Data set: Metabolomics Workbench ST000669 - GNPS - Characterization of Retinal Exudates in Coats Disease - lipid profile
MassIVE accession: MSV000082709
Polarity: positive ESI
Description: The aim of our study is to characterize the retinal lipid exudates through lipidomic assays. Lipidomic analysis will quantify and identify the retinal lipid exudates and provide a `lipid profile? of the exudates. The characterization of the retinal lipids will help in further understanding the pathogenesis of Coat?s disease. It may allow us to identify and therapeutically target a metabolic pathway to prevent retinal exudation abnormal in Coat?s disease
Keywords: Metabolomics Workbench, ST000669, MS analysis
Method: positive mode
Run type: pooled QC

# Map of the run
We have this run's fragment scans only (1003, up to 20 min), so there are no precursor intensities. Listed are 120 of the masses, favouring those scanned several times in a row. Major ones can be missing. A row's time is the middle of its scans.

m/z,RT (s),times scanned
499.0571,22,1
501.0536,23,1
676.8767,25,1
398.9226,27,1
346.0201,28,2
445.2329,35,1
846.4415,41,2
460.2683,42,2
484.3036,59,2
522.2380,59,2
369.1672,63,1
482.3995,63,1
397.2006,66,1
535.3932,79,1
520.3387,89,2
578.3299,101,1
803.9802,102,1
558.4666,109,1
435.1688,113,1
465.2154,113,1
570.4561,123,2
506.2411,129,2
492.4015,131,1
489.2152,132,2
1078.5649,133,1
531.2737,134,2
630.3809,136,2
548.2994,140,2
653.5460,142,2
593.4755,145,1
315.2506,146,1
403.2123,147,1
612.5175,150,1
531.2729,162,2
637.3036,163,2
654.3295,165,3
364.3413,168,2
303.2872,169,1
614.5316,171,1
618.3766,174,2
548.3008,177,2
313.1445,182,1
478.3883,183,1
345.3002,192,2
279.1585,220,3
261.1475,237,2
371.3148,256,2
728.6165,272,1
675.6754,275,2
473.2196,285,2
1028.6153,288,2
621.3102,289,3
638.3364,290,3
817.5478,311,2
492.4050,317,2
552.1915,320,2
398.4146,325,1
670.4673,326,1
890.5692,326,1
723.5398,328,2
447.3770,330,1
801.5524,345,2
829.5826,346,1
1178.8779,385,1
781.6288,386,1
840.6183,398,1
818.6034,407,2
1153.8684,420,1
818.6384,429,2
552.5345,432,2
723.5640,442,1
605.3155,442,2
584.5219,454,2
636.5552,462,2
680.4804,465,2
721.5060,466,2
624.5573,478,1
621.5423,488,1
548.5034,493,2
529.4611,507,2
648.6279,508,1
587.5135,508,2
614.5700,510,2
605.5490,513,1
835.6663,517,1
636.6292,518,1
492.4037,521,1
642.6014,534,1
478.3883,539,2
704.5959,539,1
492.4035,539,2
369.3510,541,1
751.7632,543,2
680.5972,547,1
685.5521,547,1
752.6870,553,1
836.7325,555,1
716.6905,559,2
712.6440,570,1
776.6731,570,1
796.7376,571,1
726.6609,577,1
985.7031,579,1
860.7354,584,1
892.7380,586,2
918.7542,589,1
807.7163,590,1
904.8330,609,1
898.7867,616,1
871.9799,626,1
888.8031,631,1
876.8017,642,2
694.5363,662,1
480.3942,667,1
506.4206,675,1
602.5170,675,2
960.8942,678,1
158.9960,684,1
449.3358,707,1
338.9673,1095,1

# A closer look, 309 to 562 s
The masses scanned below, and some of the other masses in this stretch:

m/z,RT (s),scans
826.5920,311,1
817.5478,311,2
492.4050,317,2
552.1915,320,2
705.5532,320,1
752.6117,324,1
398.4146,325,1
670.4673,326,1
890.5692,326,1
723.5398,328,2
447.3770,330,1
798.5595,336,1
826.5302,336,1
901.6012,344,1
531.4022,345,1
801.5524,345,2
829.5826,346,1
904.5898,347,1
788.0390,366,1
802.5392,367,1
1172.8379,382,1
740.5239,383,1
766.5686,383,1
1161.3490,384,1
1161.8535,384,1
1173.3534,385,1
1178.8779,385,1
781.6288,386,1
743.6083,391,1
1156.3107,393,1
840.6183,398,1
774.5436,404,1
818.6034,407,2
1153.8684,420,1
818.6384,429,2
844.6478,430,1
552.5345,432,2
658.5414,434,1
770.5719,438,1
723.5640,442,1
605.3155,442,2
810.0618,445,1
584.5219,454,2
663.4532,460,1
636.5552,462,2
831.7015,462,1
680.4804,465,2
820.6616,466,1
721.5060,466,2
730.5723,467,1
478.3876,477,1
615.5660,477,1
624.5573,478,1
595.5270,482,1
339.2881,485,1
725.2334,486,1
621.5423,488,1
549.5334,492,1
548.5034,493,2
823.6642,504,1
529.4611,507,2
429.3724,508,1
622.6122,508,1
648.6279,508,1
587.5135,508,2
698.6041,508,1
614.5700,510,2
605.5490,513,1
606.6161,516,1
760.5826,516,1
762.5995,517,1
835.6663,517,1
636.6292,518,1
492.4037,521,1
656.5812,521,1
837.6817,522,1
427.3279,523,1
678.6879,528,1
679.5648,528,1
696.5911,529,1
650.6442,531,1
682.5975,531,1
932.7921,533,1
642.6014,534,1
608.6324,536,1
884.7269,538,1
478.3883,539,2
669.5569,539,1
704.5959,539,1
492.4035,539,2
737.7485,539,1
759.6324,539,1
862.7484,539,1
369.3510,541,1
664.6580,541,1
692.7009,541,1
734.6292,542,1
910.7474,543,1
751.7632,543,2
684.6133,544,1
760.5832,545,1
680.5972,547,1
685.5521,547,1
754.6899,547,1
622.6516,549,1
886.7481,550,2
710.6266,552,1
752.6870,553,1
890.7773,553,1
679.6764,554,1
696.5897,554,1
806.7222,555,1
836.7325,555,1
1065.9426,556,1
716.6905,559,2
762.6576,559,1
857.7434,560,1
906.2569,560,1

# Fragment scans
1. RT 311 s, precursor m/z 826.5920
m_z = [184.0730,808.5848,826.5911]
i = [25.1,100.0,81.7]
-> Probably PC 38:4;O, C46H84NO9P, as [M+H]+.
Peak assignments: 826.5911 precursor | 808.5848 C46H83NO8P+ (H2O lost) | 184.0730 C5H15NO4P+

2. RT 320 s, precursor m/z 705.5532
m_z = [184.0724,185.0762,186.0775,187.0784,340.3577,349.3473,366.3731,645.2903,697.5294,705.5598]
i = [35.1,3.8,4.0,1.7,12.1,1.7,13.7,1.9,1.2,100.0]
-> A weak lead: SM 33:1;O3, C38H77N2O7P, [M+H]+.
Peak assignments: 705.5598 precursor | 366.3731 C24H48NO+ | 349.3473 C24H45O+ | 340.3577 C22H46NO+ | 184.0724 C5H15NO4P+

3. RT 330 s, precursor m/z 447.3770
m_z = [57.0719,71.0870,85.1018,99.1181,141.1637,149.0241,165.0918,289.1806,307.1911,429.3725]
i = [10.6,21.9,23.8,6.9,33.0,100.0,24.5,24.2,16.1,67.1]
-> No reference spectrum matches. No confident formula. By mass alone: 141.1637 C10H21+, 85.1018 C6H13+.

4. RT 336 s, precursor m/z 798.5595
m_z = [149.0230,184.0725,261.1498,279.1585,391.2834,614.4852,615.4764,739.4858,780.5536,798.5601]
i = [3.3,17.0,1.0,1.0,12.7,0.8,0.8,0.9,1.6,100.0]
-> Probably PC 36:4;O, C44H80NO9P, as [M+H]+.
Peak assignments: 798.5601 precursor | 780.5536 C44H79NO8P+ (H2O lost) | 739.4858 C41H72O9P+ (C3H9N lost) | 391.2834 C24H39O4+ | 279.1585 C16H23O4+ | 261.1498 C16H21O3+ | 184.0725 C5H15NO4P+ | 149.0230 C8H5O3+

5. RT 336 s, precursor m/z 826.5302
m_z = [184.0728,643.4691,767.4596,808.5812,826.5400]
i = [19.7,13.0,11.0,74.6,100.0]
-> The ion is C46H78NNaO8P+.

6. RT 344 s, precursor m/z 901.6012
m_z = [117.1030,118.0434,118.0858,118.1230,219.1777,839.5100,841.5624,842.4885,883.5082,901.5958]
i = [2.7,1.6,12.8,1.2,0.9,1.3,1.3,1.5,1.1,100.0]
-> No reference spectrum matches. No confident formula. By mass alone: 118.1230 C6H16NO+, 118.0858 C5H12NO2+, 117.1030 C5H13N2O+.

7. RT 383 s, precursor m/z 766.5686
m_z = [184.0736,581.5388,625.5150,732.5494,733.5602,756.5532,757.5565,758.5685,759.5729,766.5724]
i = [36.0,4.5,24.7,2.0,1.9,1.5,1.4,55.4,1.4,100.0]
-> The ion is C44H81NO7P+.
Peak assignments: 766.5724 precursor | 184.0736 C5H15NO4P+

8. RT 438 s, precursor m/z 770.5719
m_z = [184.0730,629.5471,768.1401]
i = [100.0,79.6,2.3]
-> Tentative composition C43H81NO8P+.
Peak assignments: 629.5471 C41H73O4+ | 184.0730 C5H15NO4P+

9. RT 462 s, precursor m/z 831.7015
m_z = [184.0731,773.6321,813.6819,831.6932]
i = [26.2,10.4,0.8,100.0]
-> A weak lead: SM 42:1;O3, C47H95N2O7P, [M+H]+. A better scan would help confirm this.
Peak assignments: 831.6932 precursor | 184.0731 C5H15NO4P+

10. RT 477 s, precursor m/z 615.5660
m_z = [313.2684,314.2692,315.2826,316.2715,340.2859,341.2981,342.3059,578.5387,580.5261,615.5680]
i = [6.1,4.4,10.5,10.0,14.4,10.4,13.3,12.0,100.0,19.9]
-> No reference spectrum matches. Candidate ion formulas, none certain: C36H75N2O5+ 0.22. Mass differences fit H2O + NH3 to 580.5261.

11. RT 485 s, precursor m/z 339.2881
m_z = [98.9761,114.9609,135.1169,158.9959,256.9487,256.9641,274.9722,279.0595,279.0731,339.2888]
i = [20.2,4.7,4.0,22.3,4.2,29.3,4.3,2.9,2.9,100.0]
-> Tentative composition C21H39O3+. May be an in-source fragment.

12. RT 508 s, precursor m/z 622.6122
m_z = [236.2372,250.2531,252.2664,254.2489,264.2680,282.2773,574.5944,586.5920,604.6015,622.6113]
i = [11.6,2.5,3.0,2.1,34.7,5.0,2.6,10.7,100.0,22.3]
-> Fragments are those of a ceramide. Mass fits Cer 40:1;O2, C40H79NO3, as [M+H]+. Only the total of carbons and double bonds is known.
Peak assignments: 622.6113 precursor | 604.6015 C40H78NO2+ (H2O lost) | 586.5920 C40H76NO+ (2 H2O lost) | 282.2773 C18H36NO+ | 264.2680 C18H34N+ | 236.2372 C16H30N+

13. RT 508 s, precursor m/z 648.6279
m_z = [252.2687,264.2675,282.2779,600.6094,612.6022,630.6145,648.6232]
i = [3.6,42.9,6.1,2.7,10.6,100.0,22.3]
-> [M+H]+ of Cer 18:1;O2/24:1, C42H81NO3 (rule-based lipid annotation).
Peak assignments: 648.6232 precursor | 630.6145 C42H80NO2+ (H2O lost) | 282.2779 C18H36NO+ | 264.2675 C18H34N+

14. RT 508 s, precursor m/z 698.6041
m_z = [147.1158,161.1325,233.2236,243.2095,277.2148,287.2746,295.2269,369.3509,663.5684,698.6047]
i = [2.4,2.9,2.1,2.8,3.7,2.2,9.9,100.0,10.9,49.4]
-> Ion C45H80NO4+, likely [M+NH4]+ of C45H76O4; structure open.
Peak assignments: 698.6047 precursor | 663.5684 C45H75O3+ (H2O + NH3 lost) | 369.3509 C27H45+ | 295.2269 C18H31O3+

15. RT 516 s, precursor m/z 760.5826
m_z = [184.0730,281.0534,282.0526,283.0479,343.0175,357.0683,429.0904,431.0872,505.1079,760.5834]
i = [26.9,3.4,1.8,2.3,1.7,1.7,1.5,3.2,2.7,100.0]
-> Level 3: PC 34:1 | C42H82NO8P | [M+H]+.
Peak assignments: 760.5834 precursor | 184.0730 C5H15NO4P+

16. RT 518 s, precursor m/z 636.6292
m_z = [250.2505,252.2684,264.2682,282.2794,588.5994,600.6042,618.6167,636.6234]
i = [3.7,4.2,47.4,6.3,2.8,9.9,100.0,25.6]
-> Cer 18:1;O2/23:0, C41H81NO3, [M+H]+; ceramide by its class-specific fragments. Double-bond positions are not determined.
Peak assignments: 636.6234 precursor | 618.6167 C41H80NO2+ (H2O lost) | 600.6042 C41H78NO+ (2 H2O lost) | 282.2794 C18H36NO+ | 264.2682 C18H34N+ | 252.2684 C17H34N+

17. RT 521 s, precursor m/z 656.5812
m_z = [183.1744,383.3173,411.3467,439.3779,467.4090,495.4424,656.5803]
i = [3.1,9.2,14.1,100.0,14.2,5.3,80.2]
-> triacylglycerol; TG 36:0; C39H74O6; [M+NH4]+. Sum composition; the individual chains are not resolved.
Peak assignments: 656.5803 precursor | 495.4424 C31H59O4+ | 467.4090 C29H55O4+ | 439.3779 C27H51O4+ | 411.3467 C25H47O4+ | 383.3173 C23H43O4+

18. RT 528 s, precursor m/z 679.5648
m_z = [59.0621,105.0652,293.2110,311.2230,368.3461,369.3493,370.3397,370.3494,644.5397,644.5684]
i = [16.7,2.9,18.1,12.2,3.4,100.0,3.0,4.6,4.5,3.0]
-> The ion is C45H75O4+.
Peak assignments: 369.3493 C27H45+ | 311.2230 C18H31O4+ | 293.2110 C18H29O3+

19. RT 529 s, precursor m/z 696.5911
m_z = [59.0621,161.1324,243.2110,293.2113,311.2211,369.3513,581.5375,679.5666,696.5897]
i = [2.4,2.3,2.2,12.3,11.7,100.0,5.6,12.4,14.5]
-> Ion C45H78NO4+, likely [M+NH4]+ of C45H74O4; structure open.
Peak assignments: 696.5897 precursor | 679.5666 C45H75O4+ (NH3 lost) | 369.3513 C27H45+ | 311.2211 C18H31O4+ | 293.2113 C18H29O3+

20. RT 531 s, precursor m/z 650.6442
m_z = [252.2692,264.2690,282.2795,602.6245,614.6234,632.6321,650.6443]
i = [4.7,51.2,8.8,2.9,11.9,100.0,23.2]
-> Lipid: Cer 18:1;O2/24:0 (C42H83NO3, [M+H]+). Double-bond positions are not determined.
Peak assignments: 650.6443 precursor | 632.6321 C42H82NO2+ (H2O lost) | 614.6234 C42H80NO+ (2 H2O lost) | 282.2795 C18H36NO+ | 264.2690 C18H34N+ | 252.2692 C17H34N+

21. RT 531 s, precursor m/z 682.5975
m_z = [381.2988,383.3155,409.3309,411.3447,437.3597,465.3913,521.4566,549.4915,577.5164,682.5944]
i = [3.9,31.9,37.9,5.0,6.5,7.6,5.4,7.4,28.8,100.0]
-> Level 3: TG 38:1 | C41H76O6 | [M+NH4]+. Only the total of carbons and double bonds is known.
Peak assignments: 682.5944 precursor | 577.5164 C37H69O4+ | 521.4566 C33H61O4+ | 465.3913 C29H53O4+ | 437.3597 C27H49O4+ | 411.3447 C25H47O4+ | 409.3309 C25H45O4+ | 383.3155 C23H43O4+ | 381.2988 C23H41O4+

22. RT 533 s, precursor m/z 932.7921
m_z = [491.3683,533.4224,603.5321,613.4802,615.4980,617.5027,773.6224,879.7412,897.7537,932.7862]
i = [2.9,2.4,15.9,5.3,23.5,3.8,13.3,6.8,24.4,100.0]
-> Tentative: TG 54:4;O2 (C57H102O8, [M+NH4]+).
Peak assignments: 932.7862 precursor | 897.7537 C57H101O7+ (H2O + NH3 lost) | 879.7412 C57H99O6+ (2 H2O + NH3 lost) | 603.5321 C39H71O4+ | 491.3683 C37H47+

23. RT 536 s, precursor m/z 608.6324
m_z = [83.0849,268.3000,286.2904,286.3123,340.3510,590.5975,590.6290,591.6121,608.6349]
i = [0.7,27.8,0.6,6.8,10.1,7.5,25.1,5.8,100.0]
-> Ion C40H82NO2+, likely [M+H]+ of C40H81NO2; structure open.
Peak assignments: 608.6349 precursor | 286.3123 C18H40NO+ | 268.3000 C18H38N+

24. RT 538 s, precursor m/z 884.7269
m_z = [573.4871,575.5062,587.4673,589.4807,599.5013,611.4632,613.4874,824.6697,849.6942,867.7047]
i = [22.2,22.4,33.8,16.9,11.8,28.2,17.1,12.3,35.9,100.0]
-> The ion is C55H98NO7+.
Peak assignments: 867.7047 C55H95O7+ (NH3 lost) | 849.6942 C55H93O6+ (H2O + NH3 lost) | 611.4632 C39H63O5+ | 599.5013 C39H67O4+ | 589.4807 C37H65O5+ | 587.4673 C37H63O5+ | 573.4871 C37H65O4+

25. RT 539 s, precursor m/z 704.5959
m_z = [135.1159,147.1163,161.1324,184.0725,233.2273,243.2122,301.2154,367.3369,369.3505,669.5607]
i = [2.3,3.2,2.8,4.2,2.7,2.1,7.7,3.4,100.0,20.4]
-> [M+NH4]+ of CE 20:5;O, C47H74O3.
Peak assignments: 669.5607 C47H73O2+ (H2O + NH3 lost) | 369.3505 C27H45+ | 301.2154 C20H29O2+

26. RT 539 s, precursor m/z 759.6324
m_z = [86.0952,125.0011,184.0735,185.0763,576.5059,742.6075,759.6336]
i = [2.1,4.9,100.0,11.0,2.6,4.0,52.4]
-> [M+H]+ of SM 38:1;O2, C43H87N2O6P.
Peak assignments: 759.6336 precursor | 184.0735 C5H15NO4P+

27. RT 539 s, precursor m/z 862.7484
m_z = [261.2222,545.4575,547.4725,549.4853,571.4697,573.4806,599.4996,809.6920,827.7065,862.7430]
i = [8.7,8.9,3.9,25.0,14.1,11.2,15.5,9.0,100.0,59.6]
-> Ion C53H100NO7+, likely [M+NH4]+ of C53H96O7; structure open.
Peak assignments: 862.7430 precursor | 827.7065 C53H95O6+ (H2O + NH3 lost) | 549.4853 C35H65O4+ | 545.4575 C35H61O4+ | 261.2222 C18H29O+

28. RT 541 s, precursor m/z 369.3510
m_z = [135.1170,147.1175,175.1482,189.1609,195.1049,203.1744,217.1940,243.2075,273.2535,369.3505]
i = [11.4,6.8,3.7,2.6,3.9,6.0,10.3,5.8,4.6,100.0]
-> The ion is C27H45+.
Peak assignments: 369.3505 precursor | 217.1940 C16H25+ | 175.1482 C13H19+ | 147.1175 C11H15+ | 135.1170 C10H15+

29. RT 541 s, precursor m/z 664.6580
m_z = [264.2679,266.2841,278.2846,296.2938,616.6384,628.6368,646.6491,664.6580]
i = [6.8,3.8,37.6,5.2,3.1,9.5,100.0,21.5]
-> Ion C43H86NO3+, likely [M+H]+ of C43H85NO3; structure open.
Peak assignments: 664.6580 precursor | 646.6491 C43H84NO2+ (H2O lost) | 628.6368 C43H82NO+ (2 H2O lost) | 296.2938 C19H38NO+ | 278.2846 C19H36N+ | 264.2679 C18H34N+

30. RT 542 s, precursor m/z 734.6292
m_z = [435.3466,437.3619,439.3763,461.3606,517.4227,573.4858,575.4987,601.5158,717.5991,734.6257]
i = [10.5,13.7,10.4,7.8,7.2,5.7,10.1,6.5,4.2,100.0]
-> triacylglycerol; TG 42:3; C45H80O6; [M+NH4]+.
Peak assignments: 734.6257 precursor | 717.5991 C45H81O6+ (NH3 lost) | 601.5158 C39H69O4+ | 573.4858 C37H65O4+ | 517.4227 C33H57O4+ | 461.3606 C29H49O4+ | 439.3763 C27H51O4+ | 437.3619 C27H49O4+ | 435.3466 C27H47O4+

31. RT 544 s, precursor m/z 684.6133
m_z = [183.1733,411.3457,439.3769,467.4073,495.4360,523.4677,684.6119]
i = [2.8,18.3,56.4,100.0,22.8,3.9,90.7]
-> Lipid: TG 38:0 (C41H78O6, [M+NH4]+).
Peak assignments: 684.6119 precursor | 467.4073 C29H55O4+ | 439.3769 C27H51O4+ | 411.3457 C25H47O4+

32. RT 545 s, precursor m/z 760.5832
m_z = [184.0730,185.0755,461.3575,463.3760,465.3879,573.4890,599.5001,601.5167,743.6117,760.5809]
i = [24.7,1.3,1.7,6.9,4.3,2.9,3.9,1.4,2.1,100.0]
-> [M+H]+ of PC 34:1, C42H82NO8P (rule-based lipid annotation).
Peak assignments: 760.5809 precursor | 601.5167 C39H69O4+ | 599.5001 C39H67O4+ | 463.3760 C29H51O4+ | 184.0730 C5H15NO4P+

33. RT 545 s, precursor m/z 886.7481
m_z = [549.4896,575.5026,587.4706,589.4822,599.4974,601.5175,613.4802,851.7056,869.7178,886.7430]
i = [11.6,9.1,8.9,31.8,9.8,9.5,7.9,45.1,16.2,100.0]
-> The ion is C55H100NO7+.
Peak assignments: 886.7430 precursor | 869.7178 C55H97O7+ (NH3 lost) | 613.4802 C39H65O5+ | 601.5175 C39H69O4+ | 589.4822 C37H65O5+ | 587.4706 C37H63O5+ | 575.5026 C37H67O4+ | 549.4896 C35H65O4+

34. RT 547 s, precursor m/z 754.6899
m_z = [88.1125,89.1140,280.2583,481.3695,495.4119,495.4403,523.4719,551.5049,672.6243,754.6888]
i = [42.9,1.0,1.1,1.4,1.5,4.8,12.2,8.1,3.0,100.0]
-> The ion is C46H92NO6+.
Peak assignments: 754.6888 precursor | 551.5049 C35H67O4+ | 523.4719 C33H63O4+ | 495.4403 C31H59O4+

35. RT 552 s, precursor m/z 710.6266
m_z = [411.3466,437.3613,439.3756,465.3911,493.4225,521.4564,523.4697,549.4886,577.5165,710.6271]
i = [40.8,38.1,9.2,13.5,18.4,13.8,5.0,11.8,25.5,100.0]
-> Lipid: TG 40:1 (C43H80O6, [M+NH4]+).
Peak assignments: 710.6271 precursor | 577.5165 C37H69O4+ | 549.4886 C35H65O4+ | 523.4697 C33H63O4+ | 521.4564 C33H61O4+ | 493.4225 C31H57O4+ | 465.3911 C29H53O4+ | 439.3756 C27H51O4+ | 437.3613 C27H49O4+ | 411.3466 C25H47O4+

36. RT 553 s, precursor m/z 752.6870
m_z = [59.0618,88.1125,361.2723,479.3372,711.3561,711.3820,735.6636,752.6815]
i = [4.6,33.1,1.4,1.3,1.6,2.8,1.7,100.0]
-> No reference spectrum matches. Candidate ion formulas, none certain: C50H90NO3+ 0.52. Assuming C50H90NO3+: assigned ions: 735.6636 C50H87O3+, 361.2723 C23H37O3+.

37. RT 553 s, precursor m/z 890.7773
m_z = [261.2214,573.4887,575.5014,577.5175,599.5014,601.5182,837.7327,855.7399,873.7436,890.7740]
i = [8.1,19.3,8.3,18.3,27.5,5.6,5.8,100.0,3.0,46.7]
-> Ion C55H104NO7+, likely [M+NH4]+ of C55H100O7; structure open. Likely class: Glycerolipids.
Peak assignments: 890.7740 precursor | 855.7399 C55H99O6+ (H2O + NH3 lost) | 837.7327 C55H97O5+ (2 H2O + NH3 lost) | 601.5182 C39H69O4+ | 577.5175 C37H69O4+ | 575.5014 C37H67O4+ | 573.4887 C37H65O4+ | 261.2214 C18H29O+

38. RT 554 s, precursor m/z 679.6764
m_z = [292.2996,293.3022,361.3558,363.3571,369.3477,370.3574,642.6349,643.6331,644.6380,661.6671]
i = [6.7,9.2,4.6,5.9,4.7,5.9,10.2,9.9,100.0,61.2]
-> Likely inorganic or metal-containing ion.

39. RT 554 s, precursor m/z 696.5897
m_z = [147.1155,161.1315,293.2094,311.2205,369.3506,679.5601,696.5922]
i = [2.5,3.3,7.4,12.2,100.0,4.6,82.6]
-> Ion C45H78NO4+, likely [M+NH4]+ of C45H74O4; structure open.
Peak assignments: 696.5922 precursor | 369.3506 C27H45+ | 311.2205 C18H31O4+ | 293.2094 C18H29O3+

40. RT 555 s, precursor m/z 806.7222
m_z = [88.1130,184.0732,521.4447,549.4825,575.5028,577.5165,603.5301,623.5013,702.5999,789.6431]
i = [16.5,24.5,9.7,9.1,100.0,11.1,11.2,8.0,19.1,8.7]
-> Ion C50H96NO6+, likely [M+NH4]+ of C50H92O6; structure open.
Peak assignments: 577.5165 C37H69O4+ | 575.5028 C37H67O4+

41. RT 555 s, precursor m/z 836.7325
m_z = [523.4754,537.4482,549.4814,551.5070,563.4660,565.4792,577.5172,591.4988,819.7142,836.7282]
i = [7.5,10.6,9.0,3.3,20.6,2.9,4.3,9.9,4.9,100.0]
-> Ion C51H98NO7+, likely [M+NH4]+ of C51H94O7; structure open.
Peak assignments: 836.7282 precursor | 591.4988 C37H67O5+ | 577.5172 C37H69O4+ | 565.4792 C35H65O5+ | 563.4660 C35H63O5+ | 551.5070 C35H67O4+ | 537.4482 C33H61O5+ | 523.4754 C33H63O4+

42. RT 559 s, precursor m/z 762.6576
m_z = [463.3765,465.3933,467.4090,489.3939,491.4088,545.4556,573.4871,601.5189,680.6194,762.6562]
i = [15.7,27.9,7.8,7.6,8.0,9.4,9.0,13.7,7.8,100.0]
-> The ion is C47H88NO6+.
Peak assignments: 762.6562 precursor | 680.6194 C42H82NO5+ (C5H6O lost) | 601.5189 C39H69O4+ | 573.4871 C37H65O4+ | 545.4556 C35H61O4+ | 491.4088 C31H55O4+ | 489.3939 C31H53O4+ | 467.4090 C29H55O4+ | 465.3933 C29H53O4+ | 463.3765 C29H51O4+

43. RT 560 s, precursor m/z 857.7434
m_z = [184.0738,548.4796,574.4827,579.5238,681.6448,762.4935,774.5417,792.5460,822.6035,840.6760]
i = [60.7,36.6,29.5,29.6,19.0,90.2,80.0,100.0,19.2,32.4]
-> [M+H]+ of SM 45:1;O2, C50H101N2O6P (rule-based lipid annotation).
Peak assignments: 548.4796 C31H67NO4P+ | 184.0738 C5H15NO4P+

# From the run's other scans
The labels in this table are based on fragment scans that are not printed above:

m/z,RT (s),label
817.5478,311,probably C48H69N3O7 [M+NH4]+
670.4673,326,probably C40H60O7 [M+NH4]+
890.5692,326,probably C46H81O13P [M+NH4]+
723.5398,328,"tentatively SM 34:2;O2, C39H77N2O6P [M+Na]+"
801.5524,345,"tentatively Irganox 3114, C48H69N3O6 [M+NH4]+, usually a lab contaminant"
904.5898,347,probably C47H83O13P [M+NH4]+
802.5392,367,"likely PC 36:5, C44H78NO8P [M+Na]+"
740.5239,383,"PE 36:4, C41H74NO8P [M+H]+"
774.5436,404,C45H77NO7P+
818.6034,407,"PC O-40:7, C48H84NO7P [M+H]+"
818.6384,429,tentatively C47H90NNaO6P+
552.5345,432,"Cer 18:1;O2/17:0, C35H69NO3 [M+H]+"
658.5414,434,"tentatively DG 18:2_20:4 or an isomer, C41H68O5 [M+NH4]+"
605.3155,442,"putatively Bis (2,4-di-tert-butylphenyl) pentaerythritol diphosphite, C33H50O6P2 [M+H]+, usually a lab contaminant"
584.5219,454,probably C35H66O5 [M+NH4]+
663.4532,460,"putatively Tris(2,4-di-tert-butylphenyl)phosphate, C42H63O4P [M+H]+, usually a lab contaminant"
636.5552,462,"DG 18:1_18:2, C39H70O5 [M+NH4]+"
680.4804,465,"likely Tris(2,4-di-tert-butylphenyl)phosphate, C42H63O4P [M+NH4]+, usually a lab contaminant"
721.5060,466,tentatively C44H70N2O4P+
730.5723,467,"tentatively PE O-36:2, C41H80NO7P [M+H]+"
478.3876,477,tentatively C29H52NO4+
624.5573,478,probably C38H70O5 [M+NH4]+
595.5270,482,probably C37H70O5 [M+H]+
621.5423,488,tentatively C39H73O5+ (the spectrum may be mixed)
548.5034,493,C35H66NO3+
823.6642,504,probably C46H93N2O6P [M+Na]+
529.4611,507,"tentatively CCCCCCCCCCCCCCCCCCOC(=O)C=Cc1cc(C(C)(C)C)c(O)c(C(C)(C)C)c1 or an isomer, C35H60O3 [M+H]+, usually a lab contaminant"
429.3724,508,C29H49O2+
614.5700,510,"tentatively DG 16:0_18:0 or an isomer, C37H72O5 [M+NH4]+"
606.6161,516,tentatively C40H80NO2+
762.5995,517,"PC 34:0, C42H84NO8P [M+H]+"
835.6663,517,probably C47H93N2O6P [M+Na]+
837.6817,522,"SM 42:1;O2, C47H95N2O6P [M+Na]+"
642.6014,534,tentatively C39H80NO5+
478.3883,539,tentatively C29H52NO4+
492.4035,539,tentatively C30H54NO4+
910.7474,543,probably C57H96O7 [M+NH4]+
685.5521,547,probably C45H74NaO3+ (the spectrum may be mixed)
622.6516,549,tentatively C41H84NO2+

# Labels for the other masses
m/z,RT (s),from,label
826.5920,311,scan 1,"likely PC 38:4;O, C46H84NO9P [M+H]+"
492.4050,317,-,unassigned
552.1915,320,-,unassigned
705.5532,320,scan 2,"tentatively SM 33:1;O3, C38H77N2O7P [M+H]+"
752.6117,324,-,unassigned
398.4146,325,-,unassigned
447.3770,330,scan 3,unassigned
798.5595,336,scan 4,"likely PC 36:4;O, C44H80NO9P [M+H]+"
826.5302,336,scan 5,probably C46H78NNaO8P+
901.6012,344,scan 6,unassigned
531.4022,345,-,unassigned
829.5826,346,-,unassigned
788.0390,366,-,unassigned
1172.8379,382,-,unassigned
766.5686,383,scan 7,C44H81NO7P+
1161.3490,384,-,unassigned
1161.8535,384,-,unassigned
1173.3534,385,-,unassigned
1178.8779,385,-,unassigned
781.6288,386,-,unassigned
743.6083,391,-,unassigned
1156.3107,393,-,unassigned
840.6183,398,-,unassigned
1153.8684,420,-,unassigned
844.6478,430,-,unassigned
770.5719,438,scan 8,tentatively C43H81NO8P+
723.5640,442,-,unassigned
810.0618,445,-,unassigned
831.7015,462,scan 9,"tentatively SM 42:1;O3, C47H95N2O7P [M+H]+"
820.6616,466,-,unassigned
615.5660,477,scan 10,unassigned
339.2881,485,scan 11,tentatively C21H39O3+
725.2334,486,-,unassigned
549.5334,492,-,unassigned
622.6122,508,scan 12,"Cer 40:1;O2, C40H79NO3 [M+H]+"
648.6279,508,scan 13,"Cer 18:1;O2/24:1, C42H81NO3 [M+H]+"
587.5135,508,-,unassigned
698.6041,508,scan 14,probably C45H76O4 [M+NH4]+
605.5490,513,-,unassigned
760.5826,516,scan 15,"PC 34:1, C42H82NO8P [M+H]+"
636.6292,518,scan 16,"Cer 18:1;O2/23:0, C41H81NO3 [M+H]+"
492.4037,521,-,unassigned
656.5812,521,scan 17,"TG 36:0, C39H74O6 [M+NH4]+"
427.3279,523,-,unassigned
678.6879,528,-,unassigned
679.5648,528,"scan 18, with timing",probably [M+H]+ of the molecule that gives 696.5911 (C45H74O4)
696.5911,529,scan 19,probably C45H74O4 [M+NH4]+
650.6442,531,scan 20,"Cer 18:1;O2/24:0, C42H83NO3 [M+H]+"
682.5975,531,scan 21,"TG 38:1, C41H76O6 [M+NH4]+"
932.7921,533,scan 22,"tentatively TG 54:4;O2 or an isomer, C57H102O8 [M+NH4]+"
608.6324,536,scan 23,probably C40H81NO2 [M+H]+
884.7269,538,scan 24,C55H98NO7+
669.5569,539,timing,probably [M+H-H2O]+ of the molecule that gives 704.5959 (CE 20:5;O)
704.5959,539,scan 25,"CE 20:5;O, C47H74O3 [M+NH4]+"
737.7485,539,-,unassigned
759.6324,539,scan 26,"SM 38:1;O2, C43H87N2O6P [M+H]+"
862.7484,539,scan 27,probably C53H96O7 [M+NH4]+
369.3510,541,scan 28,C27H45+
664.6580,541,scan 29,probably C43H85NO3 [M+H]+
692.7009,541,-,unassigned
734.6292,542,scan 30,"TG 42:3, C45H80O6 [M+NH4]+"
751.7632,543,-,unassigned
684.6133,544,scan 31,"TG 38:0, C41H78O6 [M+NH4]+"
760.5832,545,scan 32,"PC 34:1, C42H82NO8P [M+H]+"
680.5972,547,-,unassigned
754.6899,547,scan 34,C46H92NO6+
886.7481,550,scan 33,C55H100NO7+
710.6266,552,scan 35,"TG 40:1, C43H80O6 [M+NH4]+"
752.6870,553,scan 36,unassigned
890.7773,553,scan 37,probably C55H100O7 [M+NH4]+
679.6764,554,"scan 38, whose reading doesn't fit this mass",unassigned
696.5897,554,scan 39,probably C45H74O4 [M+NH4]+
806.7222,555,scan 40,probably C50H92O6 [M+NH4]+
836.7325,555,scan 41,probably C51H94O7 [M+NH4]+
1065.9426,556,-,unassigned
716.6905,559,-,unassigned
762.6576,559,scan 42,C47H88NO6+
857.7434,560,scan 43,"SM 45:1;O2, C50H101N2O6P [M+H]+"
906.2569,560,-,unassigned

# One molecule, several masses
- At 529 s, 2 masses probably come from one molecule, C45H74O4: 696.5911 [M+NH4]+ and 679.5648 [M+H]+.
- At 539 s, 2 masses probably come from one molecule, CE 20:5;O (C47H74O3): 704.5959 [M+NH4]+ and 669.5569 [M+H-H2O]+.